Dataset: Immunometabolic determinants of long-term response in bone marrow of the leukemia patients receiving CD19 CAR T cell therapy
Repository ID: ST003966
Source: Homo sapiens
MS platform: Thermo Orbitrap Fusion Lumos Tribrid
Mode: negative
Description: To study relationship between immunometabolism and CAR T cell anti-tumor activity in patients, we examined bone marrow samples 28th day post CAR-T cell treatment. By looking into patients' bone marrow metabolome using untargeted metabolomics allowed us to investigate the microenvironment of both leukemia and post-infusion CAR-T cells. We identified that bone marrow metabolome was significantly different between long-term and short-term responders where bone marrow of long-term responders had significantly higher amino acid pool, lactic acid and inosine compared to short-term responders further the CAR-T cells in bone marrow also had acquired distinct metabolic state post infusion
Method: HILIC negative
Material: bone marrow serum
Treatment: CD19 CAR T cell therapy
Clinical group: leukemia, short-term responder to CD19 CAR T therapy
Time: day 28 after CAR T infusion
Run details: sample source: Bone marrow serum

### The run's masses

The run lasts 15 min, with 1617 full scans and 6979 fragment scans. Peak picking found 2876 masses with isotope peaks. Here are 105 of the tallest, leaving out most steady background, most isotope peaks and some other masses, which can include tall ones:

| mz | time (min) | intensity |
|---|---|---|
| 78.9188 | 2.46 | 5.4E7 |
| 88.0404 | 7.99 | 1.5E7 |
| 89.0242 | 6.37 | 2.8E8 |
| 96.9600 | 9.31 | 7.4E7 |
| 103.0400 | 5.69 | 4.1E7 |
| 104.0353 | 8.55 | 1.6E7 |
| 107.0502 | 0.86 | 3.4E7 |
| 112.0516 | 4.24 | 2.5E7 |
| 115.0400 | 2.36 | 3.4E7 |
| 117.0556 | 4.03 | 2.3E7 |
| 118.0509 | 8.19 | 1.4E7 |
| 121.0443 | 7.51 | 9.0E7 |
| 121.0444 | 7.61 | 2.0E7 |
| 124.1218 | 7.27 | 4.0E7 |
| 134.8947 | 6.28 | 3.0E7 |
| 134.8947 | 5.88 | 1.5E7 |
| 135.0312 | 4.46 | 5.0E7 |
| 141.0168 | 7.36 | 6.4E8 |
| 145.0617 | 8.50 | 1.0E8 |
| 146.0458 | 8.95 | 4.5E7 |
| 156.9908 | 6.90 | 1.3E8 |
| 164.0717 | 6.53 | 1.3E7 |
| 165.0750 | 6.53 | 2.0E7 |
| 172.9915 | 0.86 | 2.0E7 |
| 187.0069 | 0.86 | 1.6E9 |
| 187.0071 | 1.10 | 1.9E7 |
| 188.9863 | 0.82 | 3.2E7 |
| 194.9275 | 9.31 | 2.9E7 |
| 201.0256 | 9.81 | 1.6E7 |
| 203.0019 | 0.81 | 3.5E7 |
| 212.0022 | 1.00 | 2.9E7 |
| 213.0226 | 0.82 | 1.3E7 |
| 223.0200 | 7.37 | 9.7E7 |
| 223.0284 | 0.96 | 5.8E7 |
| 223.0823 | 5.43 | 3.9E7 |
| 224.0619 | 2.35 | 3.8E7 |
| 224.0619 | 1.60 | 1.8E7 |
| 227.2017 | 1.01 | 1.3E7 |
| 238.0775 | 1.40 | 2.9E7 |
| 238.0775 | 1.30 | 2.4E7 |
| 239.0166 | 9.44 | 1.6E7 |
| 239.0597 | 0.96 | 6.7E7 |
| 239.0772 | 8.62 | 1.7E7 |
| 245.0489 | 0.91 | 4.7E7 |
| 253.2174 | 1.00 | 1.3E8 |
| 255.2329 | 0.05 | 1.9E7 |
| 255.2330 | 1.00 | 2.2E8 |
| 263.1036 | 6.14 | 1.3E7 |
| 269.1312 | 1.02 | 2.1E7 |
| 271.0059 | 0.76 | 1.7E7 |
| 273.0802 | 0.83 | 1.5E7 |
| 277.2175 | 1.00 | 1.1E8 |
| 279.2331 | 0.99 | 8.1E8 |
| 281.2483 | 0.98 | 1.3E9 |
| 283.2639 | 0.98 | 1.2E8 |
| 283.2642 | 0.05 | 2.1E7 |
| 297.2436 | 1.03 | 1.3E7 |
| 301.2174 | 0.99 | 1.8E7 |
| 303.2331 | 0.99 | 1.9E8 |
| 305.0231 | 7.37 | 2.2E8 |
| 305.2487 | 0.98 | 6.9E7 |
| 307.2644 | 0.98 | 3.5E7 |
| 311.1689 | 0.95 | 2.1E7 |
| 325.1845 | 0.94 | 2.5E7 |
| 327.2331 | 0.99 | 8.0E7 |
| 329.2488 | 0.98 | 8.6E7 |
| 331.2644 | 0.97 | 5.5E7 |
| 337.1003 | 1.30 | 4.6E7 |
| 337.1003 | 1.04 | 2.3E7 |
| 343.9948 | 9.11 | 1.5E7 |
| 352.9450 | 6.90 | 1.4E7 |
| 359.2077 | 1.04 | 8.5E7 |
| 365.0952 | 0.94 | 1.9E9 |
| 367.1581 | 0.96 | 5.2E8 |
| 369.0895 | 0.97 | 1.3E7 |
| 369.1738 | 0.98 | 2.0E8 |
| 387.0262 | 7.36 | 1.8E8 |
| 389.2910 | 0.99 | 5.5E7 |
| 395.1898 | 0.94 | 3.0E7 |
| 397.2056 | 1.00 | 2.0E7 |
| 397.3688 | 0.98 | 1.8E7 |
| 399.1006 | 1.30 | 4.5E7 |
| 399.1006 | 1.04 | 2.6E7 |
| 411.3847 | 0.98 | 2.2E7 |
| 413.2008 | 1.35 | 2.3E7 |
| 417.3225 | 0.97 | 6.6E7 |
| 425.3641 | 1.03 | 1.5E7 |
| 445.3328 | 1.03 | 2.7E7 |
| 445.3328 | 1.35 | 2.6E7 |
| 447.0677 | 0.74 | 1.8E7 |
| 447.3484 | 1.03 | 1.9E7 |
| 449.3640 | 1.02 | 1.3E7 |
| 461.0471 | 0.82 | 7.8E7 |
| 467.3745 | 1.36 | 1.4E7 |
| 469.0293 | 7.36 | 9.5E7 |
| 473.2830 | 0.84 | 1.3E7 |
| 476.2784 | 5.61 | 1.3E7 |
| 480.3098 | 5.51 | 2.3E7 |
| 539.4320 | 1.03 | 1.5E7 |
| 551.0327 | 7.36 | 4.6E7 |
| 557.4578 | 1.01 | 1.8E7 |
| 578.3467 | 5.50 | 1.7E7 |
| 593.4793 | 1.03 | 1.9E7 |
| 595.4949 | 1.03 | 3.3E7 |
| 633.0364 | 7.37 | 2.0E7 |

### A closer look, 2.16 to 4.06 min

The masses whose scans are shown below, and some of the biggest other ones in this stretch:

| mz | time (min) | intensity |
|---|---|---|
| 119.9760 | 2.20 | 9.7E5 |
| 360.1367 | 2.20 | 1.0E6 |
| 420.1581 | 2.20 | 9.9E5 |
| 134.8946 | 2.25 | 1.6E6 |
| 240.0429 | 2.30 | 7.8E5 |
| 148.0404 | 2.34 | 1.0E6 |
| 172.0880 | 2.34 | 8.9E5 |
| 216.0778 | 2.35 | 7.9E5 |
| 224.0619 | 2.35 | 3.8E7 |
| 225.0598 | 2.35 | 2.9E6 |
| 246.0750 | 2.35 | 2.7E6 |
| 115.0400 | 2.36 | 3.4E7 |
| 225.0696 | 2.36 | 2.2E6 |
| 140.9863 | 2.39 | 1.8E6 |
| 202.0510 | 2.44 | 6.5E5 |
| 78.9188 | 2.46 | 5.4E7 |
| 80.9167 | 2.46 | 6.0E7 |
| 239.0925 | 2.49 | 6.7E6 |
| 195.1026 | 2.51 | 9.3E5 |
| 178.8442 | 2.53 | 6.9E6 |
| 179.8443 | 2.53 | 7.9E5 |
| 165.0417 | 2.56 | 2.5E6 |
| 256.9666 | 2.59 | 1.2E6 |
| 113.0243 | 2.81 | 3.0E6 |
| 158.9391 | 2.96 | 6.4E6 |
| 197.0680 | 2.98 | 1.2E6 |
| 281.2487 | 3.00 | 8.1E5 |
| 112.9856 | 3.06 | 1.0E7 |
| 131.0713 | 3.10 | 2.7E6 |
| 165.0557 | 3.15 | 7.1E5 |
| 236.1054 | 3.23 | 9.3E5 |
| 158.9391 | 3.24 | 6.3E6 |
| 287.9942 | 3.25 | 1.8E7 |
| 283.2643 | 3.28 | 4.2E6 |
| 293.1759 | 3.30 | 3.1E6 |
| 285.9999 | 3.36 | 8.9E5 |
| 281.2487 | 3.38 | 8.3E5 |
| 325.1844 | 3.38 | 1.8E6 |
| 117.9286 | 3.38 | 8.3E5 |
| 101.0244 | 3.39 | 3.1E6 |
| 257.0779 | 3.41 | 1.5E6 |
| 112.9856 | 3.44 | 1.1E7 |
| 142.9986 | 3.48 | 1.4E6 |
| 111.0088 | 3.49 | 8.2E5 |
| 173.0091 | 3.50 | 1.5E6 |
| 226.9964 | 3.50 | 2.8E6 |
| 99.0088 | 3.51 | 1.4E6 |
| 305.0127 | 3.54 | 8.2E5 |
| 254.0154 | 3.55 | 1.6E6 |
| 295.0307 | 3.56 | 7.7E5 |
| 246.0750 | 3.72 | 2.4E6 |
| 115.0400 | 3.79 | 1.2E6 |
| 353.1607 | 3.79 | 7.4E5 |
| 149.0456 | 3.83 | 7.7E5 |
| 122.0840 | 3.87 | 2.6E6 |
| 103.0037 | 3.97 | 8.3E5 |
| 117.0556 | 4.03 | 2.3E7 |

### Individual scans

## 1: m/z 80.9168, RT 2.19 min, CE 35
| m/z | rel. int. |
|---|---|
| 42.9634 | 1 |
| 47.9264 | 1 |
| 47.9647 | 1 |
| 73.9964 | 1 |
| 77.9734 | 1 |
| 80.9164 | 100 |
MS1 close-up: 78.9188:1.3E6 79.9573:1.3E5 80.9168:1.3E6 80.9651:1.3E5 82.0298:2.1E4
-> Reads as inorganic or metal-containing ion.

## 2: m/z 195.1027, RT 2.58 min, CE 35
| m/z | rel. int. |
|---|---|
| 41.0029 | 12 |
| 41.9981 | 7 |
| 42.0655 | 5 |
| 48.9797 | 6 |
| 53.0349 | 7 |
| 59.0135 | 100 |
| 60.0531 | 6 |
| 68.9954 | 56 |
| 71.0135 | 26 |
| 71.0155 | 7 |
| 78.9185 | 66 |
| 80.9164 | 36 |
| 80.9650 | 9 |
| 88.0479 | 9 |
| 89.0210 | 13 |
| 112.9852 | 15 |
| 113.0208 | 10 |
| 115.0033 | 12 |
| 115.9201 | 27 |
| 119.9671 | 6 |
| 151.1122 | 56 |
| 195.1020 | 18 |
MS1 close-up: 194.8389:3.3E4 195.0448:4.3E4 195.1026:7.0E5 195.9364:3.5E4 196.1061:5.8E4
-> The ion is C11H15O3-. May be an in-source fragment. Much of the strong signal is not assigned to this ion.

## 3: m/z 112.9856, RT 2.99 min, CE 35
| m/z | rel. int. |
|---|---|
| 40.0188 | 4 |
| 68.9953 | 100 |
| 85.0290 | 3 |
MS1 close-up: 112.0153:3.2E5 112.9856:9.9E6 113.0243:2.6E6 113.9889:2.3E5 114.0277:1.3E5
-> [M-H]- of C2HF3O2; best candidate, uncertain: Trifluoroacetic acid, O=C(O)C(F)(F)F. Class: Carboxylic acids and derivatives.
Structure candidates for C2HF3O2 [M-H]-, most likely first:
Trifluoroacetic acid, O=C(O)C(F)(F)F: 0.66
not listed: 0.34
Peak formulas, by exact mass:
68.9953: CF3-

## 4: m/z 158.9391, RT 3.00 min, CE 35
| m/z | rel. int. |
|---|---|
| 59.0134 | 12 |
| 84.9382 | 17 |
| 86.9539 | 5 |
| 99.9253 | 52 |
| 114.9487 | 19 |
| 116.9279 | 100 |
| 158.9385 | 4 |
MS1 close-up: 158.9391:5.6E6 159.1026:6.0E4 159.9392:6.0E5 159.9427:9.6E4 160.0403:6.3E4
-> Reads as inorganic or metal-containing ion.

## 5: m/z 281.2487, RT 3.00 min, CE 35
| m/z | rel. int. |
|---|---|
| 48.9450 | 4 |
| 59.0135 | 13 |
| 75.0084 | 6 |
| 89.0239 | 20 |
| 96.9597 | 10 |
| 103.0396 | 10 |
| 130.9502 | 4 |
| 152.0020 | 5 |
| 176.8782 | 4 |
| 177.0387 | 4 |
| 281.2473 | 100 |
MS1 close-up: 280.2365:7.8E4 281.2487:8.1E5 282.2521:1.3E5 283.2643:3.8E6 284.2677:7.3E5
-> Ion formula probably C18H33O2-. This scan alone may not settle the call.

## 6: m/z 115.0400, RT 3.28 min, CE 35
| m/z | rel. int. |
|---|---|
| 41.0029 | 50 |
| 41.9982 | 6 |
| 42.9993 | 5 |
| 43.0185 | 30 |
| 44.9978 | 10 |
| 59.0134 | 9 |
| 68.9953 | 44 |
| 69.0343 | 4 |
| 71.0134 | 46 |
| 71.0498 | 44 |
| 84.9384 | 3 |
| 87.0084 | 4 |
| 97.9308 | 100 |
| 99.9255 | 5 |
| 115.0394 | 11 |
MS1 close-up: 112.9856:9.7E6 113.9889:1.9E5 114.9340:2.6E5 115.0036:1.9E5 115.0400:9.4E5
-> The ion is C5H7O3-.
Peak formulas, by exact mass:
41.0029: C2HO-
43.0185: C2H3O-
44.9978: CHO2-
59.0134: C2H3O2-
71.0134: C3H3O2-
71.0498: C4H7O-
87.0084: C3H3O3-
115.0394: C5H7O3- precursor

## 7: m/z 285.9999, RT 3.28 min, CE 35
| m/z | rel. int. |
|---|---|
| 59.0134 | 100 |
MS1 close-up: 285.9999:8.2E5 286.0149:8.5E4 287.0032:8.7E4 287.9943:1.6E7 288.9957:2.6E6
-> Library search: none. Tentative formulas, best first: C6H10ClN3O6P-, score 0.13; C5H10N3O7P2-, score 0.10. Low-mass fragments fit 59.0134 C2H3O2-.

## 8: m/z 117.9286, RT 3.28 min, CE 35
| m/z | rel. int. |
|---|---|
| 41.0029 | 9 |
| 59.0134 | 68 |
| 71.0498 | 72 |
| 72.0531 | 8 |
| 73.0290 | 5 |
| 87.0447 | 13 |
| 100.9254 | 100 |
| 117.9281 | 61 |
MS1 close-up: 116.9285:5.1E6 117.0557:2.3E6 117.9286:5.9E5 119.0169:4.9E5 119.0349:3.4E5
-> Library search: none. No confident formula.

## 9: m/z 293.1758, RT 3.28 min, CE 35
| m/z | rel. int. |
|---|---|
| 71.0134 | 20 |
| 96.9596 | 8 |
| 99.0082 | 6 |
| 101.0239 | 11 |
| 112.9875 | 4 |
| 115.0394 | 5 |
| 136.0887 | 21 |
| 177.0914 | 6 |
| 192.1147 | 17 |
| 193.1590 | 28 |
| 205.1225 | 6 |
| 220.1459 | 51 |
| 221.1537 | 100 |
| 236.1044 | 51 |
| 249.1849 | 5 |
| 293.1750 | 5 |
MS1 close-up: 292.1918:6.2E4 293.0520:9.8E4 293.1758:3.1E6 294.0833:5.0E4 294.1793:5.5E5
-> [M-H]- of C17H26O4; probably CC(C)(C)C1=CC(O)(CCC(=O)O)C=C(C(C)(C)C)C1=O or a near isomer. Class: Prenol lipids.
Structure candidates for C17H26O4 [M-H]-, most likely first:
CC(C)(C)C1=CC(O)(CCC(=O)O)C=C(C(C)(C)C)C1=O: 0.48
not listed: 0.52
Peak formulas, by exact mass:
71.0134: C3H3O2-
99.0082: C4H3O3-
101.0239: C4H5O3-
115.0394: C5H7O3-
136.0887: C9H12O-•
177.0914: C11H13O2-
192.1147: C12H16O2-•
193.1590: C13H21O-
205.1225: C13H17O2-
220.1459: C14H20O2-•
221.1537: C14H21O2-
236.1044: C13H16O4-•
249.1849: C16H25O2-
293.1750: C17H25O4- precursor

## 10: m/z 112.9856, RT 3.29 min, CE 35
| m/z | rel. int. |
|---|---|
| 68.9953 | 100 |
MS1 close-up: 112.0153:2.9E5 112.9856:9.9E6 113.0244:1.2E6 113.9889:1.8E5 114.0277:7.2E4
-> Tentatively Trifluoroacetic acid, O=C(O)C(F)(F)F or a related isomer (C2HF3O2, [M-H]-). Class: Carboxylic acids and derivatives.
Structure candidates for C2HF3O2 [M-H]-, most likely first:
Trifluoroacetic acid, O=C(O)C(F)(F)F: 0.49
not listed: 0.51
Peak formulas, by exact mass:
68.9953: CF3-

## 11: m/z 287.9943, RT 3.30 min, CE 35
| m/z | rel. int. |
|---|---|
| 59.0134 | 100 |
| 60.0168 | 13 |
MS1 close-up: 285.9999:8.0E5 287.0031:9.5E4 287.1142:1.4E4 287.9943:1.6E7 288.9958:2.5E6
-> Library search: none. Tentative formulas, best first: C8H8N3O5P2-, score 0.22. Low-mass fragments fit 59.0134 C2H3O2-.

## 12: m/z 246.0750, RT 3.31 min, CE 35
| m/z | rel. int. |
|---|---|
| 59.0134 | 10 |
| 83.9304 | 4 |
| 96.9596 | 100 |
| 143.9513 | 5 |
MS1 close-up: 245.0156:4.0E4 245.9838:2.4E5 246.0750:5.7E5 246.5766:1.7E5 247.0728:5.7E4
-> Reads as inorganic or metal-containing ion.

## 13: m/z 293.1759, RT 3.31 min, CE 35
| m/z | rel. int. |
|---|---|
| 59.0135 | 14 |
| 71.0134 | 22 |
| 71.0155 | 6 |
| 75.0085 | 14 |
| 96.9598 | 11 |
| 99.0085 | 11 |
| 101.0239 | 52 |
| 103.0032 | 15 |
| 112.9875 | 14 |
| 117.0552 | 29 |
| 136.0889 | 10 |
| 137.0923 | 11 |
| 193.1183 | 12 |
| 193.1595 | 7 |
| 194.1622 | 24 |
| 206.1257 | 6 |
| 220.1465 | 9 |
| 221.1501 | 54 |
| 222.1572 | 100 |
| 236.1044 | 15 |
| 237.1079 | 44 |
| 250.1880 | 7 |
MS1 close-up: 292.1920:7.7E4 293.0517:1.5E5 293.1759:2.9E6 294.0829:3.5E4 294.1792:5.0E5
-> Ion formula probably C17H25O4-. Much of the strong signal is not assigned to this ion.

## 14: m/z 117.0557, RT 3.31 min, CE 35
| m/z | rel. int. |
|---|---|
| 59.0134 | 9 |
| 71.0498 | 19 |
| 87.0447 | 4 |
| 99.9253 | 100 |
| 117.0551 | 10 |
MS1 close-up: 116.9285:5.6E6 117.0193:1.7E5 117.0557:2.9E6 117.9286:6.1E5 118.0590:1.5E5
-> The ion is C5H9O3-. Much of the strong signal is not assigned to this ion. The spectrum may be mixed.

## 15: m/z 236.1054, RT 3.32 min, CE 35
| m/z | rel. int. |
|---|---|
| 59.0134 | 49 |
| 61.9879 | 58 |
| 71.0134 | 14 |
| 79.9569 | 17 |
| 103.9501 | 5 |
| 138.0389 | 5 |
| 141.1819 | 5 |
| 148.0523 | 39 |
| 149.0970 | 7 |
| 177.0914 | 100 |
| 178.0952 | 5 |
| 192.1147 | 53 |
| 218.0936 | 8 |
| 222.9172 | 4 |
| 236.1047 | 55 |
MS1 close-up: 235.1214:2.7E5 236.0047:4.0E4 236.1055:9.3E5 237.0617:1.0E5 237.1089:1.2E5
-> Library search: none. Tentative formulas, best first: C9H19NO4P-, score 0.23. Precursor loses CO2 to 192.1147. Low-mass fragments fit 71.0134 C3H3O2-, 59.0134 C2H3O2-.

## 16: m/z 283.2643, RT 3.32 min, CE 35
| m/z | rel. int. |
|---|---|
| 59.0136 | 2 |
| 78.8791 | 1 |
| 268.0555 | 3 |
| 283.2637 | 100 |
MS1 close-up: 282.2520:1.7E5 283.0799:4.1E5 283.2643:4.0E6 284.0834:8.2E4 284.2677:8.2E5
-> Ion C18H35O2-, likely [M-H]- of C18H36O2; structure open.

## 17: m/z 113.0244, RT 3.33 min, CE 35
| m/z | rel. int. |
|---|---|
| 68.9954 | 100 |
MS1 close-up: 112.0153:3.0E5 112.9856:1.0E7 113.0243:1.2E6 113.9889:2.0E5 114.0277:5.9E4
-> Ion C5H5O3-, likely [M-H]- of C5H6O3; structure open. Much of the strong signal is not assigned to this ion. The spectrum may be mixed.

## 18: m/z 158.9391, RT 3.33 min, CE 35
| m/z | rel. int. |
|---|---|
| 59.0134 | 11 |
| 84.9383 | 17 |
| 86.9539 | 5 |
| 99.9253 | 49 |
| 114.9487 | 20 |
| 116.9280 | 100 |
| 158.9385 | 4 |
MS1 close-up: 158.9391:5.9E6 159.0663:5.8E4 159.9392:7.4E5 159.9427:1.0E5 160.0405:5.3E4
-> Reads as inorganic or metal-containing ion.

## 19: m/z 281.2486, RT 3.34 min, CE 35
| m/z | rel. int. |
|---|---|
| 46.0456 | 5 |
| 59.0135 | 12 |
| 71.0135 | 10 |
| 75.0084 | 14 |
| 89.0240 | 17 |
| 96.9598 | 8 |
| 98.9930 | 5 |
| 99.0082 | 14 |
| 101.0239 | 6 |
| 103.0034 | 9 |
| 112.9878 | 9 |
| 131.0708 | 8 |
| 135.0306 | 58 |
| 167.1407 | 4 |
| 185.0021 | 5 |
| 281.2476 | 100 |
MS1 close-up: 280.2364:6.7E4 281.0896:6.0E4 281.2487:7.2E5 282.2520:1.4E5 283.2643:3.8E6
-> Ion formula probably C18H33O2-. This scan alone may not settle the call.

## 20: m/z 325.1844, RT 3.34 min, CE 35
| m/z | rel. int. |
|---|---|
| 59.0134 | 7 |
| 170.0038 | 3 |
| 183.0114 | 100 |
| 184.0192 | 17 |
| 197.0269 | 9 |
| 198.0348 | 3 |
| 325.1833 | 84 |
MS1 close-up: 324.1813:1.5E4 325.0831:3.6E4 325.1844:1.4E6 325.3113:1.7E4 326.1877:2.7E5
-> Tentatively 4-dodecan-6-ylbenzenesulfonic acid, CCCCCCC(CCCCC)c1ccc(S(=O)(=O)O)cc1 or a related isomer (C18H30O3S, [M-H]-). Class: Benzene and substituted derivatives.
Peak formulas, by exact mass:
59.0134: C2H3O2-
183.0114: C8H7O3S-
184.0192: C8H8O3S-•
197.0269: C9H9O3S-
325.1833: C18H29O3S- precursor

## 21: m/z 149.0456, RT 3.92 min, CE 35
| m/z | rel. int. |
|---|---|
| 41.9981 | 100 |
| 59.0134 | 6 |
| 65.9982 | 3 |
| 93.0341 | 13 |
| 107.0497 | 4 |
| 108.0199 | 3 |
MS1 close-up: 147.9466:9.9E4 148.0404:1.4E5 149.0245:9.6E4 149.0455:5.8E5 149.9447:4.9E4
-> The ion is C5H9O5-. Much of the strong signal is not assigned to this ion.

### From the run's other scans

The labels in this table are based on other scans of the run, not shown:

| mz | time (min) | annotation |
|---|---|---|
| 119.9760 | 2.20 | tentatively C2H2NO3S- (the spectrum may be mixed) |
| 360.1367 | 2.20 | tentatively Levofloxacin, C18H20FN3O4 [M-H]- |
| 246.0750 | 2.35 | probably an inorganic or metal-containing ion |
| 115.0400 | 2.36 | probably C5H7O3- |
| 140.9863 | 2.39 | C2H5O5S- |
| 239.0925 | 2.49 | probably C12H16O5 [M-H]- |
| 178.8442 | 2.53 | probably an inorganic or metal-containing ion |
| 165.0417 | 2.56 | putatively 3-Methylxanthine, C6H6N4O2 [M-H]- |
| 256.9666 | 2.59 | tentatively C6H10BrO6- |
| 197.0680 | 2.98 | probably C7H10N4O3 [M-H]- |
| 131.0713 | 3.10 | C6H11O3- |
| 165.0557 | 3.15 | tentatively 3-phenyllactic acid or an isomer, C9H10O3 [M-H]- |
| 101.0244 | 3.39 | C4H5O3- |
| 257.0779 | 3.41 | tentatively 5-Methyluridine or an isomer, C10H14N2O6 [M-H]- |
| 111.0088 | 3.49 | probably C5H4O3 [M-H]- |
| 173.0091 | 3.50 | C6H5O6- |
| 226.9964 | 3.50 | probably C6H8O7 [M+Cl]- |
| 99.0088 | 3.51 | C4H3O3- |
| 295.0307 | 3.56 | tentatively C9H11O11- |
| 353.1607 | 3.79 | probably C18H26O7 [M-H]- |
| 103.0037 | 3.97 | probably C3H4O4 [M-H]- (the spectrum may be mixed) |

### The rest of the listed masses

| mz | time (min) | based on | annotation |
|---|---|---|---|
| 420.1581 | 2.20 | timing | probably [M+CH3COO]- of the molecule that gives 360.1367 (tentatively Levofloxacin) |
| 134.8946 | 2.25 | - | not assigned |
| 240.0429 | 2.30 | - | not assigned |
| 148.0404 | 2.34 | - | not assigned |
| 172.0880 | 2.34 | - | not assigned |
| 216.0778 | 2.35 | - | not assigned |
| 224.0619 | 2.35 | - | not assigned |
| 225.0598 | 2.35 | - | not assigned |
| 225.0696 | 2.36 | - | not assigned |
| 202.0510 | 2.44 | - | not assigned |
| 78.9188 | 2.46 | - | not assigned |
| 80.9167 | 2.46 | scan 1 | probably an inorganic or metal-containing ion |
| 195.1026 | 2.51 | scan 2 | probably C11H15O3- (the spectrum may be mixed) |
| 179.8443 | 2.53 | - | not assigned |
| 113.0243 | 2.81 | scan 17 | probably C5H6O3 [M-H]- (the spectrum may be mixed) |
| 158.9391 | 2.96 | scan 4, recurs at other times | probably an inorganic or metal-containing ion (perhaps background, or a peak's tail) |
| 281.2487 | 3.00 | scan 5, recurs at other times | tentatively C18H33O2- (perhaps background, or a peak's tail) |
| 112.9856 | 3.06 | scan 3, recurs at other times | tentatively Trifluoroacetic acid, C2HF3O2 [M-H]-, usually a lab contaminant (perhaps background, or a peak's tail) |
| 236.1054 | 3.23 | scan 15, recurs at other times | not assigned (perhaps background, or a peak's tail) |
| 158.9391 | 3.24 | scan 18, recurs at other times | probably an inorganic or metal-containing ion (perhaps background, or a peak's tail) |
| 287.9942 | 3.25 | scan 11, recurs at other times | not assigned (perhaps background, or a peak's tail) |
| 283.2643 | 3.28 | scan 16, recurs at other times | probably C18H36O2 [M-H]- (perhaps background, or a peak's tail) |
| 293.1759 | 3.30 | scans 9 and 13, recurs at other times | likely CC(C)(C)C1=CC(O)(CCC(=O)O)C=C(C(C)(C)C)C1=O or an isomer, C17H26O4 [M-H]-, usually a lab contaminant (perhaps background, or a peak's tail) |
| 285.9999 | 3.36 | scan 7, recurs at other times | not assigned (perhaps background, or a peak's tail) |
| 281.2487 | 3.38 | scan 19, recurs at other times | tentatively C18H33O2- (perhaps background, or a peak's tail) |
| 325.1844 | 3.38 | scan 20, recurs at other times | tentatively 4-dodecan-6-ylbenzenesulfonic acid or an isomer, C18H30O3S [M-H]-, usually a lab contaminant (perhaps background, or a peak's tail) |
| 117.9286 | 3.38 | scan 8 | not assigned |
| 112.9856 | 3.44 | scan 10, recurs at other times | tentatively Trifluoroacetic acid or an isomer, C2HF3O2 [M-H]-, usually a lab contaminant (perhaps background, or a peak's tail) |
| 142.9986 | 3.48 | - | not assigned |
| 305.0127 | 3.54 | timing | probably [M+CF3COO]- of the molecule that gives 226.9964 (C6H8O7) |
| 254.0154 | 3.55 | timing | probably [M+NO3]- of the molecule that gives 226.9964 (C6H8O7) |
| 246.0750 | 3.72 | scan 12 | probably an inorganic or metal-containing ion |
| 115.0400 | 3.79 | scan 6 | C5H7O3- |
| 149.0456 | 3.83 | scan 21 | probably C5H9O5- (the spectrum may be mixed) |
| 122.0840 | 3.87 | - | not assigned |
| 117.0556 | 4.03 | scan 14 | probably C5H9O3- (the spectrum may be mixed) |

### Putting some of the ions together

- At 2.20 min, 2 masses probably come from one molecule, tentatively Levofloxacin (C18H20FN3O4): 360.1367 [M-H]- and 420.1581 [M+CH3COO]-.
- At 3.50 min, 3 masses probably come from one molecule, C6H8O7: 226.9964 [M+Cl]-, 254.0154 [M+NO3]- and 305.0127 [M+CF3COO]-.